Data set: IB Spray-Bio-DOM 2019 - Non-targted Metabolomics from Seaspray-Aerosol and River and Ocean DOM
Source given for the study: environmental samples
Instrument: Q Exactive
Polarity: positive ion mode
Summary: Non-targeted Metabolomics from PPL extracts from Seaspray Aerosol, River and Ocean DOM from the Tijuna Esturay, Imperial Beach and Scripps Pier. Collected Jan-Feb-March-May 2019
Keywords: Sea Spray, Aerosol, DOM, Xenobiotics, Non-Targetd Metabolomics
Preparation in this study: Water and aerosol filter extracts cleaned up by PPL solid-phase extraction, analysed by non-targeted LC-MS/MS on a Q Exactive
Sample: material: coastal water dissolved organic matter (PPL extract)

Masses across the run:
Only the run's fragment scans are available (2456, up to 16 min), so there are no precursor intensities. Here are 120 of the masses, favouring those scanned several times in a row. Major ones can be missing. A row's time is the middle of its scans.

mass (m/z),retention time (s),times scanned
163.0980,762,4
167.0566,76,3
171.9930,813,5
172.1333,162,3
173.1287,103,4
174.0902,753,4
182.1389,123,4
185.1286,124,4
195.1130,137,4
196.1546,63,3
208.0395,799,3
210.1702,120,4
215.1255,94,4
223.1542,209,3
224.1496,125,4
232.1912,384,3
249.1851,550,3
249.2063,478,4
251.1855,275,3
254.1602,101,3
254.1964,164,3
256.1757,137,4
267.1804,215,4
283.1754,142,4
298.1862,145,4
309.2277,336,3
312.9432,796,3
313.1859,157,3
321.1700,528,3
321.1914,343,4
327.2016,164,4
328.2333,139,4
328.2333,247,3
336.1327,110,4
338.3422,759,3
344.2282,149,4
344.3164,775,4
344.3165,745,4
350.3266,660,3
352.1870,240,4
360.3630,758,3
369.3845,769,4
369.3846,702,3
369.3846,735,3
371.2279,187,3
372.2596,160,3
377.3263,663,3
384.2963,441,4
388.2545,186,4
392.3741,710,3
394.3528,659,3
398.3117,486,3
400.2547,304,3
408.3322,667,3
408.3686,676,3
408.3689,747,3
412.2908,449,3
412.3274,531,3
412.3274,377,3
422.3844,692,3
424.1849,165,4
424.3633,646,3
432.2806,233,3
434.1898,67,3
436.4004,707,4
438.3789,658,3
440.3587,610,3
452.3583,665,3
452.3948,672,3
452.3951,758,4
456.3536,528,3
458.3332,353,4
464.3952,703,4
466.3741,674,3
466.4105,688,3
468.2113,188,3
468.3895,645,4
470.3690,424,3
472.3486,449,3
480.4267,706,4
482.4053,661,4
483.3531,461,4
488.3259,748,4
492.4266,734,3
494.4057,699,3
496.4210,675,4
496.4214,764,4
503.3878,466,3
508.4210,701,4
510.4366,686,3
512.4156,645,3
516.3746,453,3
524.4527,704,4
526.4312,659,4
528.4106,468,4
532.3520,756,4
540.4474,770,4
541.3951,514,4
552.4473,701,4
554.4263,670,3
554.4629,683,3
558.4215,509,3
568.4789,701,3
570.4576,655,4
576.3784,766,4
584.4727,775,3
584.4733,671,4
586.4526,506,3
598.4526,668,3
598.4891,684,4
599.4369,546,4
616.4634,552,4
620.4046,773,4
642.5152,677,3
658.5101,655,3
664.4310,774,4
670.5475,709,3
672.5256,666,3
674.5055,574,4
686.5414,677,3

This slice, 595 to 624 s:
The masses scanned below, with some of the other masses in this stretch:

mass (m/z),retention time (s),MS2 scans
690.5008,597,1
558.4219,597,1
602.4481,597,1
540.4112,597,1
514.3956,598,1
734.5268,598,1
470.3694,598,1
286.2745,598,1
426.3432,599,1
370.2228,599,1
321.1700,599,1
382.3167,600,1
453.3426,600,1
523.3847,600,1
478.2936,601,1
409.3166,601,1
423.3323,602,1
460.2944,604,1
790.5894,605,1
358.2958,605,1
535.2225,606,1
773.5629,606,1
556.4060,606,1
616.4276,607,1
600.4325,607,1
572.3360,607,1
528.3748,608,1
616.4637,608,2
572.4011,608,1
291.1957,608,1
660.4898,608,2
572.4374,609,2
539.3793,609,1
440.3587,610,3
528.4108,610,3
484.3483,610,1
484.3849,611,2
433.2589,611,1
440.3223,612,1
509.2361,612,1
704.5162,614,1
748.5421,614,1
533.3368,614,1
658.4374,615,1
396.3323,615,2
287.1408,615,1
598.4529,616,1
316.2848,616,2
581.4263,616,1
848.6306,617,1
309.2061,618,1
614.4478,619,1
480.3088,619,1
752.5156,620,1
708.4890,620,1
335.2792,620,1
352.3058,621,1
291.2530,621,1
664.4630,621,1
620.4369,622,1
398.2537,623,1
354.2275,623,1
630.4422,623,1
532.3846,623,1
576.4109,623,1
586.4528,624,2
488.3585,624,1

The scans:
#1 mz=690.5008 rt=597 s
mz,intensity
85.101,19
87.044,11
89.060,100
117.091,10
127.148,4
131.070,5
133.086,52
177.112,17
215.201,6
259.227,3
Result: [M+NH4]+ of C33H68O13; best candidate, uncertain: CCCCCCCCCOCCOCCOCCOCCOCCOCCOCCOCCOCCOCCOCCOCCO. Confidence 0.52.
Peak assignments:
85.101: C6H13+
87.044: C4H7O2+
89.060: C4H9O2+
117.091: C6H13O2+
131.070: C6H11O3+
177.112: C8H17O4+
215.201: C13H27O2+
Possible structures for C33H68O13 [M+NH4]+ (probability):
CCCCCCCCCOCCOCCOCCOCCOCCOCCOCCOCCOCCOCCOCCOCCO: 52%
not listed: 48%

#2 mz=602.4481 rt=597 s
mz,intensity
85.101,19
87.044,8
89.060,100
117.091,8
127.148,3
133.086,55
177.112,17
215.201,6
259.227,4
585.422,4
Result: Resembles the [M+NH4]+ spectrum of Polidocanol (CCCCCCCCCCCCOCCOCCOCCOCCOCCOCCOCCOCCOCCO, m/z 600.4681); the precursor differs by +O -CH2. Formula C29H60O11, [M+NH4]+. Treat the relationship as a lead only.
Peak assignments:
85.101: C6H13+
87.044: C4H7O2+
89.060: C4H9O2+
117.091: C6H13O2+
127.148: C9H19+
177.112: C8H17O4+
215.201: C13H27O2+
259.227: C15H31O3+
585.422: C29H61O11+ (loss of NH3)

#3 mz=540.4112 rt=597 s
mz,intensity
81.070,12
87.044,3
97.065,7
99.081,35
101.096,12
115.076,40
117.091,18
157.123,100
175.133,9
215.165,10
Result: Likely formula C27H54O9 ([M+NH4]+, ion C27H58NO9+). Confidence 0.97. Likely class: Organooxygen compounds.
Peak assignments:
81.070: C6H9+
97.065: C6H9O+
99.081: C6H11O+
101.096: C6H13O+
115.076: C6H11O2+
117.091: C6H13O2+
157.123: C9H17O2+
175.133: C9H19O3+
215.165: C12H23O3+
Possible structures for C27H54O9 [M+NH4]+ (probability):
C=CCOCC(C)OCC(C)OCC(C)OCC(C)OCC(C)OCC(C)OCC(C)OCC(C)O (in silico): 20%
not listed: 80%

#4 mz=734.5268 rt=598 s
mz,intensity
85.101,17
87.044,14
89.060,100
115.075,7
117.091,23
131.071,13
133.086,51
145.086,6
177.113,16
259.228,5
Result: Likely formula C35H72O14 ([M+NH4]+, ion C35H76NO14+). Confidence 0.90. Likely class: Organooxygen compounds.
Peak assignments:
85.101: C6H13+
87.044: C4H7O2+
89.060: C4H9O2+
115.075: C6H11O2+
117.091: C6H13O2+
131.071: C6H11O3+
145.086: C7H13O3+
177.113: C8H17O4+
Possible structures for C35H72O14 [M+NH4]+ (probability):
CCCCCCCCCOCCOCCOCCOCCOCCOCCOCCOCCOCCOCCOCCOCCOCCO: 29%
not listed: 71%

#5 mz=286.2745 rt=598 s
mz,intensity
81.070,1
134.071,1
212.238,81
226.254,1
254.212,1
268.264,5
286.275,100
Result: Ion formula C17H36NO2+; adduct and structure open. Confidence 0.98.
Peak assignments:
212.238: C14H30N+ (loss of C3H6O2)
268.264: C17H34NO+ (loss of H2O)
286.275: C17H36NO2+ (precursor)

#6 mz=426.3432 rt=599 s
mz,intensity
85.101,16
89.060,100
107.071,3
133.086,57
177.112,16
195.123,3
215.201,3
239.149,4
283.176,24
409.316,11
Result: [M+NH4]+ of C21H44O7; best candidate, uncertain: CCCCCCCCCOCCOCCOCCOCCOCCOCCO. Confidence 0.66. Likely class: Organooxygen compounds.
Peak assignments:
85.101: C6H13+
89.060: C4H9O2+
177.112: C8H17O4+
239.149: C10H23O6+
283.176: C12H27O7+
409.316: C21H45O7+ (loss of NH3)
Possible structures for C21H44O7 [M+NH4]+ (probability):
CCCCCCCCCOCCOCCOCCOCCOCCOCCO: 66%
not listed: 34%

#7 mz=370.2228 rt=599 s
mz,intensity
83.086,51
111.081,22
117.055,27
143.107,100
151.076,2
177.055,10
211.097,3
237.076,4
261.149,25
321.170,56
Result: Ion formula C19H32NO6+; adduct and structure open. Confidence 0.99.
Peak assignments:
83.086: C6H11+
111.081: C7H11O+
117.055: C5H9O3+
143.107: C8H15O2+
177.055: C10H9O3+
261.149: C16H21O3+
321.170: C18H25O5+

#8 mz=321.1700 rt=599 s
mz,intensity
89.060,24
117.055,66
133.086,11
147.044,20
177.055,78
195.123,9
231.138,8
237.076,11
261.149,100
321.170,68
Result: Ion formula C18H25O5+; adduct and structure open. Confidence 0.99.
Peak assignments:
117.055: C5H9O3+
147.044: C9H7O2+
177.055: C10H9O3+
195.123: C8H19O5+
231.138: C15H19O2+ (loss of C3H6O3)
237.076: C12H13O5+ (loss of C6H12)
261.149: C16H21O3+ (loss of C2H4O2)
321.170: C18H25O5+ (precursor)

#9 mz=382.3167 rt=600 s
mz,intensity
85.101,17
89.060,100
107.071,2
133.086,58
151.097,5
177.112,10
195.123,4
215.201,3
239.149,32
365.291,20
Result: Likely formula C19H40O6 ([M+NH4]+, ion C19H44NO6+). Confidence 1.00. Likely class: Organooxygen compounds.
Peak assignments:
85.101: C6H13+
89.060: C4H9O2+
151.097: C6H15O4+
177.112: C8H17O4+
195.123: C8H19O5+
239.149: C10H23O6+
365.291: C19H41O6+ (loss of NH3)

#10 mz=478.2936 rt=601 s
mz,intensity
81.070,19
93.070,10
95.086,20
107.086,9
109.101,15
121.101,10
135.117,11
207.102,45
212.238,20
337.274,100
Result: [M+H]+ of LPE 18:2, C23H44NO7P (rule-based lipid annotation).
Peak assignments:
81.070: C6H9+
93.070: C7H9+
95.086: C7H11+
107.086: C8H11+
109.101: C8H13+
121.101: C9H13+
135.117: C10H15+
207.102: C12H15O3+
212.238: C14H30N+
337.274: C21H37O3+

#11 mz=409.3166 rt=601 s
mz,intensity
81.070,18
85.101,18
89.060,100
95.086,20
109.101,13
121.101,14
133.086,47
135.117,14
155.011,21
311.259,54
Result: Appears at about the same time as scan 6, and the two masses fit one molecule, C21H44O7, as [M+NH4]+ there and [M+H]+ here. That would make the ion C21H45O7+.
Peak assignments:
81.070: C6H9+
85.101: C6H13+
89.060: C4H9O2+
95.086: C7H11+
109.101: C8H13+
121.101: C9H13+
135.117: C10H15+
311.259: C19H35O3+
Possible structures for C21H44O7 [M+H]+ (probability):
CCCCCCCCCOCCOCCOCCOCCOCCOCCO: 37%
not listed: 63%

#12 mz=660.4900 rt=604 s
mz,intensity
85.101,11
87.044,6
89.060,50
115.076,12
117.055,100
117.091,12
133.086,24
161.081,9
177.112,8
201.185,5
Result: Likely formula C32H66O12 ([M+NH4]+, ion C32H70NO12+). Confidence 0.96. Likely class: Organooxygen compounds.
Peak assignments:
85.101: C6H13+
87.044: C4H7O2+
89.060: C4H9O2+
115.076: C6H11O2+
117.055: C5H9O3+
117.091: C6H13O2+
161.081: C7H13O4+
177.112: C8H17O4+
201.185: C12H25O2+

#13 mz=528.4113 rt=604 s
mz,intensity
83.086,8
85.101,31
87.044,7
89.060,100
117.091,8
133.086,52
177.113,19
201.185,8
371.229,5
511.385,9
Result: Likely formula C26H54O9 ([M+NH4]+, ion C26H58NO9+). Confidence 0.98. Likely class: Organooxygen compounds.
Peak assignments:
83.086: C6H11+
85.101: C6H13+
87.044: C4H7O2+
89.060: C4H9O2+
117.091: C6H13O2+
177.113: C8H17O4+
201.185: C12H25O2+
371.229: C16H35O9+
511.385: C26H55O9+ (loss of NH3)
Possible structures for C26H54O9 [M+NH4]+ (probability):
CCCCCCCCCCOCCOCCOCCOCCOCCOCCOCCOCCO: 46%
CC(C)CCCCCCCOCCOCCOCCOCCOCCOCCOCCOCCO: 5%
not listed: 49%

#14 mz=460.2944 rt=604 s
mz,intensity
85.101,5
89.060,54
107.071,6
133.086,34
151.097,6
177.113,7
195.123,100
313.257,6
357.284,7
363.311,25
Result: Likely CCCCCCCCCCCCOCCOCCOCCOCCOS(=O)(=O)O or a close isomer (C20H42O8S, [M+NH4]+). Confidence 0.73. Likely class: Organic sulfuric acids and derivatives.
Peak assignments:
85.101: C6H13+
89.060: C4H9O2+
107.071: C4H11O3+
151.097: C6H15O4+
177.113: C8H17O4+
195.123: C8H19O5+
313.257: C19H37OS+
363.311: C20H43O5+ (loss of H3NO3S)

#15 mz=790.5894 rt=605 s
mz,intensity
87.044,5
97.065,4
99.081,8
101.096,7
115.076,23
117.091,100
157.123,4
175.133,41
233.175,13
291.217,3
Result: [M+NH4]+ of C39H80O14, probably CC(O)COC(C)COC(C)COC(C)COC(C)COC(C)COC(C)COC(C)COC(C)COC(C)COC(C)COC(C)COC(C)CO. Confidence 0.76. Likely class: Organooxygen compounds.
Peak assignments:
87.044: C4H7O2+
99.081: C6H11O+
101.096: C6H13O+
115.076: C6H11O2+
117.091: C6H13O2+
175.133: C9H19O3+
233.175: C12H25O4+
Possible structures for C39H80O14 [M+NH4]+ (probability):
CC(O)COC(C)COC(C)COC(C)COC(C)COC(C)COC(C)COC(C)COC(C)COC(C)COC(C)COC(C)COC(C)CO: 76%
not listed: 24%

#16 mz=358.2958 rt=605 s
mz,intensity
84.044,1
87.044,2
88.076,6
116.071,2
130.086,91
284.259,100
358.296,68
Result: Ion formula C20H40NO4+; adduct and structure open. Confidence 1.00.
Peak assignments:
88.076: C4H10NO+
130.086: C6H12NO2+
284.259: C17H34NO2+ (loss of C3H6O2)
358.296: C20H40NO4+ (precursor)

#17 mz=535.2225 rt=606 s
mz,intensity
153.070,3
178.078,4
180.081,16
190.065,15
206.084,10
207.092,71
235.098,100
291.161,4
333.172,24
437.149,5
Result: Ranked ion formulas (unconfirmed): C25H35N4O7S+ 0.10.

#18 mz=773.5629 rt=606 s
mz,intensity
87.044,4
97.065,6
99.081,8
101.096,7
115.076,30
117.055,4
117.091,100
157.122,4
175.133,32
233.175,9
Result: Appears at about the same time as scan 15, and the two masses fit one molecule, C39H80O14, as [M+NH4]+ there and [M+H]+ here. [M+H]+ of C39H80O14; best candidate, uncertain: CC(O)COC(C)COC(C)COC(C)COC(C)COC(C)COC(C)COC(C)COC(C)COC(C)COC(C)COC(C)COC(C)CO. Confidence 0.64.
Peak assignments:
87.044: C4H7O2+
97.065: C6H9O+
99.081: C6H11O+
101.096: C6H13O+
115.076: C6H11O2+
117.091: C6H13O2+
157.122: C9H17O2+
175.133: C9H19O3+
233.175: C12H25O4+
Possible structures for C39H80O14 [M+H]+ (probability):
CC(O)COC(C)COC(C)COC(C)COC(C)COC(C)COC(C)COC(C)COC(C)COC(C)COC(C)COC(C)COC(C)CO: 64%
not listed: 36%

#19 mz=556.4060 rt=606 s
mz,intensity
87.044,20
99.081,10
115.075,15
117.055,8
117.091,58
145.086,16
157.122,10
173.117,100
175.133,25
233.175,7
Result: Likely formula C27H54O10 ([M+NH4]+, ion C27H58NO10+). Confidence 0.95.
Peak assignments:
87.044: C4H7O2+
99.081: C6H11O+
115.075: C6H11O2+
117.055: C5H9O3+
117.091: C6H13O2+
145.086: C7H13O3+
157.122: C9H17O2+
173.117: C9H17O3+
175.133: C9H19O3+
233.175: C12H25O4+

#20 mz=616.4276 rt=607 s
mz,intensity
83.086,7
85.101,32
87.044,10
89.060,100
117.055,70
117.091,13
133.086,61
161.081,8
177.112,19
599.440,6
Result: Ranked ion formulas (unconfirmed): C29H62NO12+ 0.32. Small ions: 161.081 C7H13O4+, 117.091 C6H13O2+, 117.055 C5H9O3+, 89.060 C4H9O2+, 87.044 C4H7O2+, 85.101 C6H13+, 83.086 C6H11+. Often a marker: 89.060 (polyethylene glycol unit); isomers are possible.

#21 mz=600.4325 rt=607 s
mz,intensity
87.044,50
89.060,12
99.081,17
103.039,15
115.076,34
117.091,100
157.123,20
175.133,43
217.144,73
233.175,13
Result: Ranked ion formulas (unconfirmed): C29H62NO11+ 0.43. Small ions: 157.123 C9H17O2+, 117.091 C6H13O2+, 115.076 C6H11O2+, 103.039 C4H7O3+, 99.081 C6H11O+, 89.060 C4H9O2+, 87.044 C4H7O2+.

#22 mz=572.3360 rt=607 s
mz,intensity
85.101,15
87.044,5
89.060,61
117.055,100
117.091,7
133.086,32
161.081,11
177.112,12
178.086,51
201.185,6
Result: Ranked ion formulas (unconfirmed): C29H51NO8P+ 0.23. Small ions: 161.081 C7H13O4+, 117.091 C6H13O2+, 117.055 C5H9O3+, 89.060 C4H9O2+, 85.101 C6H13+. Often a marker: 89.060 (polyethylene glycol unit); isomers are possible.

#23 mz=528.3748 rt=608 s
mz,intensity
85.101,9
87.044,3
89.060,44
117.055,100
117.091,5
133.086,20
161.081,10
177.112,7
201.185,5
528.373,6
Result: Likely formula C25H50O10 ([M+NH4]+, ion C25H54NO10+). Confidence 0.96.
Peak assignments:
85.101: C6H13+
89.060: C4H9O2+
117.055: C5H9O3+
117.091: C6H13O2+
161.081: C7H13O4+
177.112: C8H17O4+
201.185: C12H25O2+
528.373: C25H54NO10+ (precursor)
Possible structures for C25H50O10 [M+NH4]+ (probability):
CCCCCCCCOCCOCCOCCOCCOCCOCCOCCOCC(=O)OC: 8%
CCCCCCCCOCCOCCOCCOCCOCCOCCOCCOCCC(=O)O: 6%
CCCCCCCCCCOCCOCCOCCOCCOCCOCCOCCOC(=O)O (in silico): 3%
not listed: 83%

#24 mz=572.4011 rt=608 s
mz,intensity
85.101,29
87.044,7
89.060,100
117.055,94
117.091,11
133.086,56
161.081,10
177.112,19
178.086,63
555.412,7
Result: Ion formula C27H58NO11+; adduct and structure open. Confidence 0.94.
Peak assignments:
85.101: C6H13+
87.044: C4H7O2+
89.060: C4H9O2+
117.055: C5H9O3+
117.091: C6H13O2+
161.081: C7H13O4+
177.112: C8H17O4+
178.086: C10H12NO2+

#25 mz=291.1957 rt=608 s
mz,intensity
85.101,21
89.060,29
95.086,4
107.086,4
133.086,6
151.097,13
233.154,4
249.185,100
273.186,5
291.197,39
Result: Ion formula C18H27O3+; adduct and structure open. Confidence 1.00.
Peak assignments:
85.101: C6H13+
95.086: C7H11+
107.086: C8H11+
233.154: C15H21O2+ (loss of C3H6O)
249.185: C16H25O2+ (loss of C2H2O)
273.186: C18H25O2+ (loss of H2O)
291.197: C18H27O3+ (precursor)

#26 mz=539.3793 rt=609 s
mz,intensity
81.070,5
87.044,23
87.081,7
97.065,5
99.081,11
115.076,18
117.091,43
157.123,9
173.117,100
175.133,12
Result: Elutes with scan 19, and the two masses fit one molecule, C27H54O10, as [M+NH4]+ there and [M+H]+ here. The ion is then C27H55O10+.
Peak assignments:
81.070: C6H9+
87.044: C4H7O2+
87.081: C5H11O+
97.065: C6H9O+
99.081: C6H11O+
115.076: C6H11O2+
117.091: C6H13O2+
157.123: C9H17O2+
173.117: C9H17O3+
175.133: C9H19O3+

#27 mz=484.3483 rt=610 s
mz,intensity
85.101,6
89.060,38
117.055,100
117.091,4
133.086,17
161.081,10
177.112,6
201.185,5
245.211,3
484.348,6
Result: [M+NH4]+ of C23H46O9, probably CCCCCCCCOCCOCCOCCOCCOCCOCCOCC(=O)OC. Confidence 0.72. Likely class: Carboxylic acids and derivatives.
Peak assignments:
85.101: C6H13+ (piece *CCCCCC)
89.060: C4H9O2+
117.055: C5H9O3+ (piece *CCOCC(=O)OC)
161.081: C7H13O4+ (piece *CCOCCOCC(=O)OC)
177.112: C8H17O4+
201.185: C12H25O2+ (piece *CCOCCOCCCCCCCC)
484.348: C23H50NO9+ (precursor)
Possible structures for C23H46O9 [M+NH4]+ (probability):
CCCCCCCCOCCOCCOCCOCCOCCOCCOCC(=O)OC: 72%
not listed: 28%

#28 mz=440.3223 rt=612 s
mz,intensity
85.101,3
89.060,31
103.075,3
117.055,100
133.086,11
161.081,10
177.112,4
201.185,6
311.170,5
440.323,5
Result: Tentatively CCCCCCCCOCCOCCOCCOCCOCCOCC(=O)OC or a related isomer (C21H42O8, [M+NH4]+). Confidence 0.51. Likely class: Carboxylic acids and derivatives.
Peak assignments:
89.060: C4H9O2+
117.055: C5H9O3+
161.081: C7H13O4+
177.112: C8H17O4+
201.185: C12H25O2+
311.170: C13H27O8+
440.323: C21H46NO8+ (precursor)
Possible structures for C21H42O8 [M+NH4]+ (probability):
CCCCCCCCOCCOCCOCCOCCOCCOCC(=O)OC: 34%
not listed: 66%

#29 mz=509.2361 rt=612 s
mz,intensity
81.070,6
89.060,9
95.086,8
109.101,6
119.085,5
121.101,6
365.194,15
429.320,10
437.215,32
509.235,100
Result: Small ions: 121.101 C9H13+, 119.085 C9H11+, 109.101 C8H13+, 95.086 C7H11+, 89.060 C4H9O2+, 81.070 C6H9+. Often a marker: 89.060 (polyethylene glycol unit); isomers are possible.

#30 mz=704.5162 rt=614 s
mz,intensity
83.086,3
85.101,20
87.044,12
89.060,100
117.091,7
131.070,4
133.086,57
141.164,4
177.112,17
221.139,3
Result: Tentatively CCCCCCCCCCOCCOCCOCCOCCOCCOCCOCCOCCOCCOCCOCCOCCO or a related isomer (C34H70O13, [M+NH4]+). Confidence 0.54. Likely class: Organooxygen compounds.
Peak assignments:
85.101: C6H13+
87.044: C4H7O2+
89.060: C4H9O2+
117.091: C6H13O2+
131.070: C6H11O3+
177.112: C8H17O4+

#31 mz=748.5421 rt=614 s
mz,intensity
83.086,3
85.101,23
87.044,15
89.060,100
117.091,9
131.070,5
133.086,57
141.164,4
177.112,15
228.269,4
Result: Tentatively CCCCCCCCCCOCCOCCOCCOCCOCCOCCOCCOCCOCCOCCOCCOCCOCCO or a related isomer (C36H74O14, [M+NH4]+). Confidence 0.58. Likely class: Organooxygen compounds.
Peak assignments:
85.101: C6H13+
87.044: C4H7O2+
89.060: C4H9O2+
117.091: C6H13O2+
131.070: C6H11O3+
141.164: C10H21+
177.112: C8H17O4+

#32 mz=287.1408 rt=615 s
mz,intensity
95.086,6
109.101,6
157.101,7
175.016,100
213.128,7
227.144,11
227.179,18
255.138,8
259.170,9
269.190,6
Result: Ranked ion formulas (unconfirmed): C14H24O4P+ 0.13. Small ions: 157.101 C12H13+, 109.101 C8H13+, 95.086 C7H11+.

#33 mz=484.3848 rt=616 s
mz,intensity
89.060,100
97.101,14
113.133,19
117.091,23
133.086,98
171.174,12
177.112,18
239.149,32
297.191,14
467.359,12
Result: Tentatively CCCCCCCCCCOCCOCCOCCOCCOCCOCCOCCO or a related isomer (C24H50O8, [M+NH4]+). Confidence 0.52. Likely class: Organooxygen compounds.
Peak assignments:
89.060: C4H9O2+
97.101: C7H13+
113.133: C8H17+
117.091: C6H13O2+
171.174: C11H23O+
177.112: C8H17O4+
239.149: C10H23O6+
297.191: C13H29O7+
467.359: C24H51O8+ (loss of NH3)
Possible structures for C24H50O8 [M+NH4]+ (probability):
CCCCCCCCCCOCCOCCOCCOCCOCCOCCOCCO: 16%
CCCCCCCCOCC(C)OCC(C)OCCOCCOCCOCCOCCO (in silico): 6%
not listed: 78%

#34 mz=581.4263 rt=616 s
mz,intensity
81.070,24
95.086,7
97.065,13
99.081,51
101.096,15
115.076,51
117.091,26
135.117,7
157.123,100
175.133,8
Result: Likely formula C30H60O10 ([M+H]+, ion C30H61O10+). Confidence 0.79.
Peak assignments:
81.070: C6H9+
95.086: C7H11+
97.065: C6H9O+
99.081: C6H11O+
101.096: C6H13O+
115.076: C6H11O2+
117.091: C6H13O2+
135.117: C10H15+
157.123: C9H17O2+
175.133: C9H19O3+
Possible structures for C30H60O10 [M+H]+ (probability):
C=CCOCC(C)OCC(C)OCC(C)OCC(C)OCC(C)OCC(C)OCC(C)OCC(C)OCC(C)O (in silico): 6%
1,5,9,13,17,21,25,29,33,37-decaoxacyclotetracontane, C1COCCCOCCCOCCCOCCCOCCCOCCCOCCCOCCCOCCCOC1: 5%
not listed: 89%

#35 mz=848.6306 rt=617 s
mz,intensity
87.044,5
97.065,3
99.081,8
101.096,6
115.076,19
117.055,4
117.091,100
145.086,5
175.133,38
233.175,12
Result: [M+NH4]+ of C42H86O15, probably CC(O)COC(C)COC(C)COC(C)COC(C)COC(C)COC(C)COC(C)COC(C)COC(C)COC(C)COC(C)COC(C)COC(C)CO. Confidence 0.78. Likely class: Organooxygen compounds.
Peak assignments:
87.044: C4H7O2+
99.081: C6H11O+
101.096: C6H13O+
115.076: C6H11O2+
117.091: C6H13O2+
145.086: C7H13O3+
175.133: C9H19O3+
233.175: C12H25O4+
Possible structures for C42H86O15 [M+NH4]+ (probability):
CC(O)COC(C)COC(C)COC(C)COC(C)COC(C)COC(C)COC(C)COC(C)COC(C)COC(C)COC(C)COC(C)COC(C)CO: 78%
not listed: 22%

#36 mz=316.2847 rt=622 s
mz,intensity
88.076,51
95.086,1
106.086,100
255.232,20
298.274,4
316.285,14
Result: Likely N,N-bis(2-hydroxyethyl)tetradecanamide, CCCCCCCCCCCCCC(=O)N(CCO)CCO or a close isomer (C18H37NO3, [M+H]+). Confidence 0.73.
Peak assignments:
88.076: C4H10NO+
106.086: C4H12NO2+
255.232: C16H31O2+ (loss of C2H7NO)
316.285: C18H38NO3+ (precursor)

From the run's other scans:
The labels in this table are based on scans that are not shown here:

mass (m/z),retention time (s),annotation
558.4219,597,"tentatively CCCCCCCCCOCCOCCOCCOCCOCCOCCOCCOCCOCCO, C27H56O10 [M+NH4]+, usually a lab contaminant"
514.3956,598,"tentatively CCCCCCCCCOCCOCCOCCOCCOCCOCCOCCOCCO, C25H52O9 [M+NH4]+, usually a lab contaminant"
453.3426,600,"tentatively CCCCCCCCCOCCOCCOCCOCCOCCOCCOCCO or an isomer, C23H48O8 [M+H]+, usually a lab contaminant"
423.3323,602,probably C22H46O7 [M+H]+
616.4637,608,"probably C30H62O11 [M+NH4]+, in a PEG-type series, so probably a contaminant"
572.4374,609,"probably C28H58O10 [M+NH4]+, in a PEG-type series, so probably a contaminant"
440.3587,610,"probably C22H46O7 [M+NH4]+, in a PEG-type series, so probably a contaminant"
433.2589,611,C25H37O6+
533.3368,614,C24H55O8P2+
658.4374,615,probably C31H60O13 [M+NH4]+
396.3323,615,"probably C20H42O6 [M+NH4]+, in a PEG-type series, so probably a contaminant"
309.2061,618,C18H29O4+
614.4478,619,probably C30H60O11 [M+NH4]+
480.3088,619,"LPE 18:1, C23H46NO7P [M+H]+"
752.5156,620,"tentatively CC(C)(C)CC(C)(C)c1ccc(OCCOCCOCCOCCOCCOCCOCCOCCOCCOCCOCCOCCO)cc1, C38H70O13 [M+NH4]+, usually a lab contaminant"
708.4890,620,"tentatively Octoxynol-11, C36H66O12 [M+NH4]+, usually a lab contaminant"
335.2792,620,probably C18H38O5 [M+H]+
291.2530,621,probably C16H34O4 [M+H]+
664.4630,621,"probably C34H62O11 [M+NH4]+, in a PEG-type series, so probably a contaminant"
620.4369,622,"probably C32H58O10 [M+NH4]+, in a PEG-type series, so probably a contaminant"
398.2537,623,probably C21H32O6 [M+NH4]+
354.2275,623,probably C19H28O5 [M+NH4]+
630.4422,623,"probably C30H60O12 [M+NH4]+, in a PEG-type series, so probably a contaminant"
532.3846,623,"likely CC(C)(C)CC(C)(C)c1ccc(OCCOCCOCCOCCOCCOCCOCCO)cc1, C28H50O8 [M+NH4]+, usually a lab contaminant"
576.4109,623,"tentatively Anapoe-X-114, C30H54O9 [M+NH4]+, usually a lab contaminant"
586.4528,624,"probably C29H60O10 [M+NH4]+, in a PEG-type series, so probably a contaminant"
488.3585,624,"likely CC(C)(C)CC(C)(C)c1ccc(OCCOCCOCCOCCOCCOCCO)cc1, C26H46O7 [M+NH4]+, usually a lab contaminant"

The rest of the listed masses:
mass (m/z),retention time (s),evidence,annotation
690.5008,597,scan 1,"tentatively CCCCCCCCCOCCOCCOCCOCCOCCOCCOCCOCCOCCOCCOCCOCCO, C33H68O13 [M+NH4]+, usually a lab contaminant"
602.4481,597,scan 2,"probably C29H60O11 [M+NH4]+, in a PEG-type series, so probably a contaminant"
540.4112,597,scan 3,probably C27H54O9 [M+NH4]+
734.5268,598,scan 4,probably C35H72O14 [M+NH4]+
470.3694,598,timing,"probably [M+NH4]+ of the molecule that gives 453.3426 (tentatively CCCCCCCCCOCCOCCOCCOCCOCCOCCOCCO or an isomer), usually a lab contaminant"
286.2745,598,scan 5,C17H36NO2+
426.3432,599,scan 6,"tentatively CCCCCCCCCOCCOCCOCCOCCOCCOCCO, C21H44O7 [M+NH4]+, usually a lab contaminant"
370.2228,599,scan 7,C19H32NO6+
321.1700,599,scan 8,C18H25O5+
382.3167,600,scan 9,"probably C19H40O6 [M+NH4]+, in a PEG-type series, so probably a contaminant"
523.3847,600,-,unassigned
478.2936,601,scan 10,"LPE 18:2, C23H44NO7P [M+H]+"
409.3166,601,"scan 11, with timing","probably [M+H]+ of the molecule that gives 426.3432 (tentatively CCCCCCCCCOCCOCCOCCOCCOCCOCCO), usually a lab contaminant"
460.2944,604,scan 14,"likely CCCCCCCCCCCCOCCOCCOCCOCCOS(=O)(=O)O or an isomer, C20H42O8S [M+NH4]+, usually a lab contaminant"
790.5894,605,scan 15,"likely CC(O)COC(C)COC(C)COC(C)COC(C)COC(C)COC(C)COC(C)COC(C)COC(C)COC(C)COC(C)COC(C)CO, C39H80O14 [M+NH4]+, usually a lab contaminant"
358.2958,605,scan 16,C20H40NO4+
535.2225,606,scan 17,unassigned
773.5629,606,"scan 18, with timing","probably [M+H]+ of the molecule that gives 790.5894 (C39H80O14), usually a lab contaminant"
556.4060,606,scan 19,probably C27H54O10 [M+NH4]+
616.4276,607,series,"likely a PEG-type polymer or detergent, in a series 44.026 Da apart in neutral mass"
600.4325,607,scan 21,unassigned
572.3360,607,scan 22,unassigned
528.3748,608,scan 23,"probably C25H50O10 [M+NH4]+, in a PEG-type series, so probably a contaminant"
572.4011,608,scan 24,"C27H58NO11+, in a PEG-type series, so probably a contaminant"
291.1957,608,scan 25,C18H27O3+
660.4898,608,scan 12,"probably C32H66O12 [M+NH4]+, in a PEG-type series, so probably a contaminant"
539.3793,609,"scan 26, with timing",probably [M+H]+ of the molecule that gives 556.4060 (C27H54O10)
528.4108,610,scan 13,"probably C26H54O9 [M+NH4]+, in a PEG-type series, so probably a contaminant"
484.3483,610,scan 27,"likely CCCCCCCCOCCOCCOCCOCCOCCOCCOCC(=O)OC, C23H46O9 [M+NH4]+, usually a lab contaminant"
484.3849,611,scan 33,"tentatively CCCCCCCCCCOCCOCCOCCOCCOCCOCCOCCO or an isomer, C24H50O8 [M+NH4]+, usually a lab contaminant"
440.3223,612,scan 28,"tentatively CCCCCCCCOCCOCCOCCOCCOCCOCC(=O)OC or an isomer, C21H42O8 [M+NH4]+, usually a lab contaminant"
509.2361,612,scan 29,unassigned
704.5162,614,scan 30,"tentatively CCCCCCCCCCOCCOCCOCCOCCOCCOCCOCCOCCOCCOCCOCCOCCO or an isomer, C34H70O13 [M+NH4]+, usually a lab contaminant"
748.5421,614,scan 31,"tentatively CCCCCCCCCCOCCOCCOCCOCCOCCOCCOCCOCCOCCOCCOCCOCCOCCO or an isomer, C36H74O14 [M+NH4]+, usually a lab contaminant"
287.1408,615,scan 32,unassigned
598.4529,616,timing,probably [M+NH4]+ of the molecule that gives 581.4263 (C30H60O10)
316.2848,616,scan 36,"likely N,N-bis(2-hydroxyethyl)tetradecanamide or an isomer, C18H37NO3 [M+H]+, usually a lab contaminant"
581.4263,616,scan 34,probably C30H60O10 [M+H]+
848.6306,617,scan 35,"likely CC(O)COC(C)COC(C)COC(C)COC(C)COC(C)COC(C)COC(C)COC(C)COC(C)COC(C)COC(C)COC(C)COC(C)CO, C42H86O15 [M+NH4]+, usually a lab contaminant"
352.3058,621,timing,probably [M+NH4]+ of the molecule that gives 335.2792 (C18H38O5)

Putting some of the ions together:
- At 599 s, 2 masses probably come from one molecule, tentatively CCCCCCCCCOCCOCCOCCOCCOCCOCCO (C21H44O7), usually a lab contaminant: 426.3432 [M+NH4]+ and 409.3166 [M+H]+.
- At 600 s, 2 masses probably come from one molecule, tentatively CCCCCCCCCOCCOCCOCCOCCOCCOCCOCCO or an isomer (C23H48O8), usually a lab contaminant: 453.3426 [M+H]+ and 470.3694 [M+NH4]+.
- At 605 s, 2 masses probably come from one molecule, likely CC(O)COC(C)COC(C)COC(C)COC(C)COC(C)COC(C)COC(C)COC(C)COC(C)COC(C)COC(C)COC(C)CO (C39H80O14), usually a lab contaminant: 790.5894 [M+NH4]+ and 773.5629 [M+H]+.
- At 606 s, 2 masses probably come from one molecule, C27H54O10: 556.4060 [M+NH4]+ and 539.3793 [M+H]+.
- At 616 s, 2 masses probably come from one molecule, C30H60O10: 581.4263 [M+H]+ and 598.4529 [M+NH4]+.
- At 620 s, 2 masses probably come from one molecule, C18H38O5: 335.2792 [M+H]+ and 352.3058 [M+NH4]+.